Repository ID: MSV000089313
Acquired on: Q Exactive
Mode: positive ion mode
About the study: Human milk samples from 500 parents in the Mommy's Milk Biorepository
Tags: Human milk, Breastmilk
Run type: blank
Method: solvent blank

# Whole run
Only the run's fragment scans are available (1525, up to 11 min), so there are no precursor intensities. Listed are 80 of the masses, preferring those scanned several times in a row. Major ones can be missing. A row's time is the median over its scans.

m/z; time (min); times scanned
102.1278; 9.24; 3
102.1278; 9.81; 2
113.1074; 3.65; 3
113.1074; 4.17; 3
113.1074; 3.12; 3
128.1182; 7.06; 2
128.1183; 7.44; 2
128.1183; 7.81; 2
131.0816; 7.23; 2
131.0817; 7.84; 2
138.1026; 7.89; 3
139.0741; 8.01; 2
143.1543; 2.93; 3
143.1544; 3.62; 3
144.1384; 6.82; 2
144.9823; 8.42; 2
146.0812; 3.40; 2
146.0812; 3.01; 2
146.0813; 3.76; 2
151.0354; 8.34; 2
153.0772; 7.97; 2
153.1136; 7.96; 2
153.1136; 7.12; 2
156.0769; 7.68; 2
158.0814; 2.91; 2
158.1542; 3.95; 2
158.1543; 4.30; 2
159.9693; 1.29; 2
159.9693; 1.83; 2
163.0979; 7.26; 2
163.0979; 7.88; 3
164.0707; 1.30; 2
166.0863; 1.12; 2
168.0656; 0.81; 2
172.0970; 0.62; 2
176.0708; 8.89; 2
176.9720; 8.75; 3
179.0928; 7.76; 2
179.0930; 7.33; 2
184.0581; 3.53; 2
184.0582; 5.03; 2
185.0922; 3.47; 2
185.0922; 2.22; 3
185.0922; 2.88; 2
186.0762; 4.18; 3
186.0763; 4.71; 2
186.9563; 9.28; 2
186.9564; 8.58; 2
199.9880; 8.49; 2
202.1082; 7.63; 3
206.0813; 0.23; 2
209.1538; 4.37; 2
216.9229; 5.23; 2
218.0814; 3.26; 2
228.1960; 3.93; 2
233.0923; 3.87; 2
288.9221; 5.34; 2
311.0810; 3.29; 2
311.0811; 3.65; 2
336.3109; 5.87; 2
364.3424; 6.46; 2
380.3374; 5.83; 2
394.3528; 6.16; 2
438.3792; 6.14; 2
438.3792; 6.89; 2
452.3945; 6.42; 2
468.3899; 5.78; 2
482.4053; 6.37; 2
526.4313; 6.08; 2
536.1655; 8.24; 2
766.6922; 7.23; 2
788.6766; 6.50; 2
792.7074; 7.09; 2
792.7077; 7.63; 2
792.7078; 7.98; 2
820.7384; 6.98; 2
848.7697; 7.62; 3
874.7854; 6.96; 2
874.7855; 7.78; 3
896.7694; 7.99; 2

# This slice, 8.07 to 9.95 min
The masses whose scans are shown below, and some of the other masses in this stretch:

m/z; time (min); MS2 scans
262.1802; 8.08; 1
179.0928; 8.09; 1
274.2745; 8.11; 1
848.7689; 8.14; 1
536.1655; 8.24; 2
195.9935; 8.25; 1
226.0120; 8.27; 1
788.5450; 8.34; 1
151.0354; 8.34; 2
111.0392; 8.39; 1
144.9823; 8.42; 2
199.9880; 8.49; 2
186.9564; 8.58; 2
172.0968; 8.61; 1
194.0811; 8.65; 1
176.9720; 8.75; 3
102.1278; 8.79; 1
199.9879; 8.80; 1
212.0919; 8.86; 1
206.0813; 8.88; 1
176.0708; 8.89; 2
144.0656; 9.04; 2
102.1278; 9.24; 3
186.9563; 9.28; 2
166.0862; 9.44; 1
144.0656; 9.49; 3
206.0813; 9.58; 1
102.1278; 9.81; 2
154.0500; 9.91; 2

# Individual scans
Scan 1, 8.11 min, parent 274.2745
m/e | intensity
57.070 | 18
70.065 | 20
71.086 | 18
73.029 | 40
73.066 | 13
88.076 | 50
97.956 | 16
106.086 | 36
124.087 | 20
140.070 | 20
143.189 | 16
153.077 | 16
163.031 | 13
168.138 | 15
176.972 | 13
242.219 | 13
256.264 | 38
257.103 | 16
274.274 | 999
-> The ion is C16H36NO2+. (p = 1.00).
Peak formulas, by exact mass:
57.070 C4H9+
70.065 C4H8N+
71.086 C5H11+
73.029 C3H5O2+
73.066 C4H9O+
88.076 C4H10NO+ (C12H26O lost)
106.086 C4H12NO2+ (C12H24 lost)
256.264 C16H34NO+ (H2O lost)
274.274 C16H36NO2+ (precursor)

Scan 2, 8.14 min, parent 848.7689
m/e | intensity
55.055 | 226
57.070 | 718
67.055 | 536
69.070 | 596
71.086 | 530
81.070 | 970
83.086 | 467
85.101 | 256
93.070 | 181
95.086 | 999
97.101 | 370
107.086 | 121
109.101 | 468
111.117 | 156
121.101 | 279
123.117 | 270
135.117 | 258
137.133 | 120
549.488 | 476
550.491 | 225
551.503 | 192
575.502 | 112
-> Best ion formula, uncertain: C53H102NO6+.
Peak formulas, by exact mass:
55.055 C4H7+
57.070 C4H9+
67.055 C5H7+
69.070 C5H9+
71.086 C5H11+
81.070 C6H9+
83.086 C6H11+
85.101 C6H13+
93.070 C7H9+
95.086 C7H11+
97.101 C7H13+
107.086 C8H11+
109.101 C8H13+
111.117 C8H15+
121.101 C9H13+
123.117 C9H15+
135.117 C10H15+
137.133 C10H17+
549.488 C35H65O4+
551.503 C35H67O4+

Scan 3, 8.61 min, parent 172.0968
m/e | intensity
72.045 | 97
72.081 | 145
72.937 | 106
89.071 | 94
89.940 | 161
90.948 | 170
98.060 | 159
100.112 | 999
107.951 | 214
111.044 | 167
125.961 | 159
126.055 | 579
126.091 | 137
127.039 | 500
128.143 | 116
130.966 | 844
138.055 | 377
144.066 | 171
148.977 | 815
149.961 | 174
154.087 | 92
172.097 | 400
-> The ion is C8H14NO3+. (p = 0.94).
Peak formulas, by exact mass:
72.045 C3H6NO+ (C5H8O2 lost)
72.081 C4H10N+ (C4H4O3 lost)
98.060 C5H8NO+ (C3H6O2 lost)
100.112 C6H14N+ (C2O3 lost)
111.044 C6H7O2+ (C2H7NO lost)
126.055 C6H8NO2+ (C2H6O lost)
126.091 C7H12NO+ (CH2O2 lost)
127.039 C6H7O3+ (C2H7N lost)
138.055 C7H8NO2+
144.066 C6H10NO3+ (C2H4 lost)
154.087 C8H12NO2+ (H2O lost)
172.097 C8H14NO3+ (precursor)

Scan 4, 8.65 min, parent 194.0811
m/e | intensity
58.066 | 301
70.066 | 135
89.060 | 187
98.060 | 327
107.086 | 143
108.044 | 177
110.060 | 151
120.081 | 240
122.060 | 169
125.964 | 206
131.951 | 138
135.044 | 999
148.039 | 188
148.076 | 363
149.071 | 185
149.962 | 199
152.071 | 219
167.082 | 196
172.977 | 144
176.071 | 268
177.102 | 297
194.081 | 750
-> The ion is C10H12NO3+. (p = 0.99).
Peak formulas, by exact mass:
58.066 C3H8N+ (C7H4O3 lost)
70.066 C4H8N+ (C6H4O3 lost)
89.060 C4H9O2+ (C6H3NO lost)
98.060 C5H8NO+ (C5H4O2 lost)
107.086 C8H11+ (C2HNO3 lost)
108.044 C6H6NO+ (C4H6O2 lost)
110.060 C6H8NO+ (C4H4O2 lost)
120.081 C8H10N+ (C2H2O3 lost)
122.060 C7H8NO+ (C3H4O2 lost)
135.044 C8H7O2+ (C2H5NO lost)
148.039 C8H6NO2+ (C2H6O lost)
148.076 C9H10NO+ (CH2O2 lost)
152.071 C8H10NO2+ (C2H2O lost)
176.071 C10H10NO2+ (H2O lost)
194.081 C10H12NO3+ (precursor)

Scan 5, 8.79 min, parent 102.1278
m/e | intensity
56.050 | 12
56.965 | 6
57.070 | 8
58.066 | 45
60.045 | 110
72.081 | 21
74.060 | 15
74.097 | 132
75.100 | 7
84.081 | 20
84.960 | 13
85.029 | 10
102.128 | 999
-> Likely formula C6H15N ([M+H]+, ion C6H16N+). (p = 0.97). Likely class: Organonitrogen compounds.
Peak formulas, by exact mass:
57.070 C4H9+ (C2H7N lost)
58.066 C3H8N+ (C3H8 lost)
72.081 C4H10N+ (C2H6 lost)
74.097 C4H12N+ (C2H4 lost)
102.128 C6H16N+ (precursor)
Candidates for C6H15N [M+H]+, with the chance of each:
Triethylamine, CCN(CC)CC, p=56%
none of these, p=44%

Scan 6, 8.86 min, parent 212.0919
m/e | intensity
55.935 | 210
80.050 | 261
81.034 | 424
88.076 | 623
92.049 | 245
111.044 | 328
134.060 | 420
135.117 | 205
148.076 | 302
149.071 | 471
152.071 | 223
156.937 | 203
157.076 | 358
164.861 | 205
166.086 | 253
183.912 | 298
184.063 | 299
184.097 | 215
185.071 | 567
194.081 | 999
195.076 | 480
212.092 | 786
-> The ion is C10H14NO4+. (p = 0.99).
Peak formulas, by exact mass:
80.050 C5H6N+ (C5H8O4 lost)
81.034 C5H5O+ (C5H9NO3 lost)
88.076 C4H10NO+ (C6H4O3 lost)
92.049 C6H6N+ (C4H8O4 lost)
111.044 C6H7O2+ (C4H7NO2 lost)
134.060 C8H8NO+ (C2H6O3 lost)
148.076 C9H10NO+ (CH2O2 + H2O lost)
152.071 C8H10NO2+ (C2H4O2 lost)
166.086 C9H12NO2+ (CH2O2 lost)
184.097 C9H14NO3+ (CO lost)
194.081 C10H12NO3+ (H2O lost)
212.092 C10H14NO4+ (precursor)

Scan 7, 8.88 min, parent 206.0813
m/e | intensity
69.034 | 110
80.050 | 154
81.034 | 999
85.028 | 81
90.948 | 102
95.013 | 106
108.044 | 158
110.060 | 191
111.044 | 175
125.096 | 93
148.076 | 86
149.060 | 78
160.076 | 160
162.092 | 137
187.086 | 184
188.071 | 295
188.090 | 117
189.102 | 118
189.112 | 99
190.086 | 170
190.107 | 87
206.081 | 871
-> The ion is C11H12NO3+. (p = 0.99).
Peak formulas, by exact mass:
69.034 C4H5O+ (C7H7NO2 lost)
80.050 C5H6N+ (C6H6O3 lost)
81.034 C5H5O+ (C6H7NO2 lost)
85.028 C4H5O2+ (C7H7NO lost)
95.013 C5H3O2+ (C6H9NO lost)
108.044 C6H6NO+ (C5H6O2 lost)
110.060 C6H8NO+ (C5H4O2 lost)
111.044 C6H7O2+ (C5H5NO lost)
148.076 C9H10NO+ (C2H2O2 lost)
149.060 C9H9O2+ (C2H3NO lost)
160.076 C10H10NO+ (CH2O2 lost)
162.092 C10H12NO+ (CO2 lost)
188.071 C11H10NO2+ (H2O lost)
206.081 C11H12NO3+ (precursor)

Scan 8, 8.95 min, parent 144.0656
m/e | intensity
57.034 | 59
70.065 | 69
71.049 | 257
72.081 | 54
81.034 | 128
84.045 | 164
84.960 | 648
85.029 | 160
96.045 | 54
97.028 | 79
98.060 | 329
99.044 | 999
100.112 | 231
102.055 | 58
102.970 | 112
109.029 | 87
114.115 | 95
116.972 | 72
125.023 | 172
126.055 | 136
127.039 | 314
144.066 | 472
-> The ion is C6H10NO3+. (p = 0.98).
Peak formulas, by exact mass:
57.034 C3H5O+ (C3H5NO2 lost)
70.065 C4H8N+ (C2H2O3 lost)
71.049 C4H7O+ (C2H3NO2 lost)
72.081 C4H10N+ (C2O3 lost)
81.034 C5H5O+ (CH5NO2 lost)
84.045 C4H6NO+ (C2H4O2 lost)
85.029 C4H5O2+ (C2H5NO lost)
96.045 C5H6NO+ (CH4O2 lost)
97.028 C5H5O2+ (CH5NO lost)
98.060 C5H8NO+ (CH2O2 lost)
99.044 C5H7O2+ (CH3NO lost)
102.055 C4H8NO2+ (C2H2O lost)
109.029 C6H5O2+ (H2O + NH3 lost)
126.055 C6H8NO2+ (H2O lost)
127.039 C6H7O3+ (NH3 lost)
144.066 C6H10NO3+ (precursor)

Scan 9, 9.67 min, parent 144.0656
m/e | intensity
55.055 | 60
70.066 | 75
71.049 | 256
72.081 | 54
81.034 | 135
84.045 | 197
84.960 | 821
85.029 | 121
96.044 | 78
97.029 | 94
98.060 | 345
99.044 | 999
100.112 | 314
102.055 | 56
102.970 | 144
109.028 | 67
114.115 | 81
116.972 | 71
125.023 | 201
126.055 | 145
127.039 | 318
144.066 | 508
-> The ion is C6H10NO3+. (p = 0.98).
Peak formulas, by exact mass:
55.055 C4H7+ (C2H3NO3 lost)
70.066 C4H8N+ (C2H2O3 lost)
71.049 C4H7O+ (C2H3NO2 lost)
72.081 C4H10N+ (C2O3 lost)
81.034 C5H5O+ (CH5NO2 lost)
84.045 C4H6NO+ (C2H4O2 lost)
85.029 C4H5O2+ (C2H5NO lost)
96.044 C5H6NO+ (CH4O2 lost)
97.029 C5H5O2+ (CH5NO lost)
98.060 C5H8NO+ (CH2O2 lost)
99.044 C5H7O2+ (CH3NO lost)
102.055 C4H8NO2+ (C2H2O lost)
109.028 C6H5O2+ (H2O + NH3 lost)
126.055 C6H8NO2+ (H2O lost)
127.039 C6H7O3+ (NH3 lost)
144.066 C6H10NO3+ (precursor)

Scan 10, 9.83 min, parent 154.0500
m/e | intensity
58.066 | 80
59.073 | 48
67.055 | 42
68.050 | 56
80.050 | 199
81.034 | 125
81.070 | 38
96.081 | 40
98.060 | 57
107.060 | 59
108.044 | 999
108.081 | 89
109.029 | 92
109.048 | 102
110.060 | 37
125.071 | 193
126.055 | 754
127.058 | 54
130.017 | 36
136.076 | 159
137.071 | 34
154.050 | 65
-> Likely formula C7H7NO3 ([M+H]+, ion C7H8NO3+). (p = 0.81).
Peak formulas, by exact mass:
67.055 C5H7+ (C2HNO3 lost)
68.050 C4H6N+ (C3H2O3 lost)
80.050 C5H6N+ (C2H2O3 lost)
81.034 C5H5O+ (C2H3NO2 lost)
98.060 C5H8NO+ (C2O2 lost)
108.044 C6H6NO+ (CH2O2 lost)
109.029 C6H5O2+ (CH3NO lost)
126.055 C6H8NO2+ (CO lost)
154.050 C7H8NO3+ (precursor)

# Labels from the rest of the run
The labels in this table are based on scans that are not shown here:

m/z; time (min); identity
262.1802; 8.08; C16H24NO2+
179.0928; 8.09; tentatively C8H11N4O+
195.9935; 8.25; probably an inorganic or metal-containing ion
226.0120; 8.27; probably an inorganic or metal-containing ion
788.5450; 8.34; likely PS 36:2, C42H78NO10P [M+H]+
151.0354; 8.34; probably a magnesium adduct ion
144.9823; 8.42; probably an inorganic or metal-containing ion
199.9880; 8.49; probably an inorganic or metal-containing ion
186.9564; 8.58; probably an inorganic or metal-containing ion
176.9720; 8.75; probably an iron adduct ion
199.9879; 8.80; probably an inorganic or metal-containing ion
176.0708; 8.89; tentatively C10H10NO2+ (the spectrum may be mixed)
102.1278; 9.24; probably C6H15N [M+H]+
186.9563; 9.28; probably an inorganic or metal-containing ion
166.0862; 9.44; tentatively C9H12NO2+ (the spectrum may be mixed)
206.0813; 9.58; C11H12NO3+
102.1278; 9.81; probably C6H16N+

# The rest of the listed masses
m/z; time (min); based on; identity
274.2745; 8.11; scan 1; C16H36NO2+
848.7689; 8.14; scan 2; tentatively C53H102NO6+
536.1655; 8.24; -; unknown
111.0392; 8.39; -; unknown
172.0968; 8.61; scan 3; C8H14NO3+
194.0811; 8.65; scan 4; C10H12NO3+
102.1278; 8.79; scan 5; probably C6H15N [M+H]+
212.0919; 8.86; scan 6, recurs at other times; C10H14NO4+ (perhaps background, or a peak's tail)
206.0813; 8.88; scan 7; C11H12NO3+
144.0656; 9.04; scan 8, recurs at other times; C6H10NO3+ (perhaps background, or a peak's tail)
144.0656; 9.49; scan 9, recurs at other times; C6H10NO3+ (perhaps background, or a peak's tail)
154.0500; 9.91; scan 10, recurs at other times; probably C7H7NO3 [M+H]+ (perhaps background, or a peak's tail)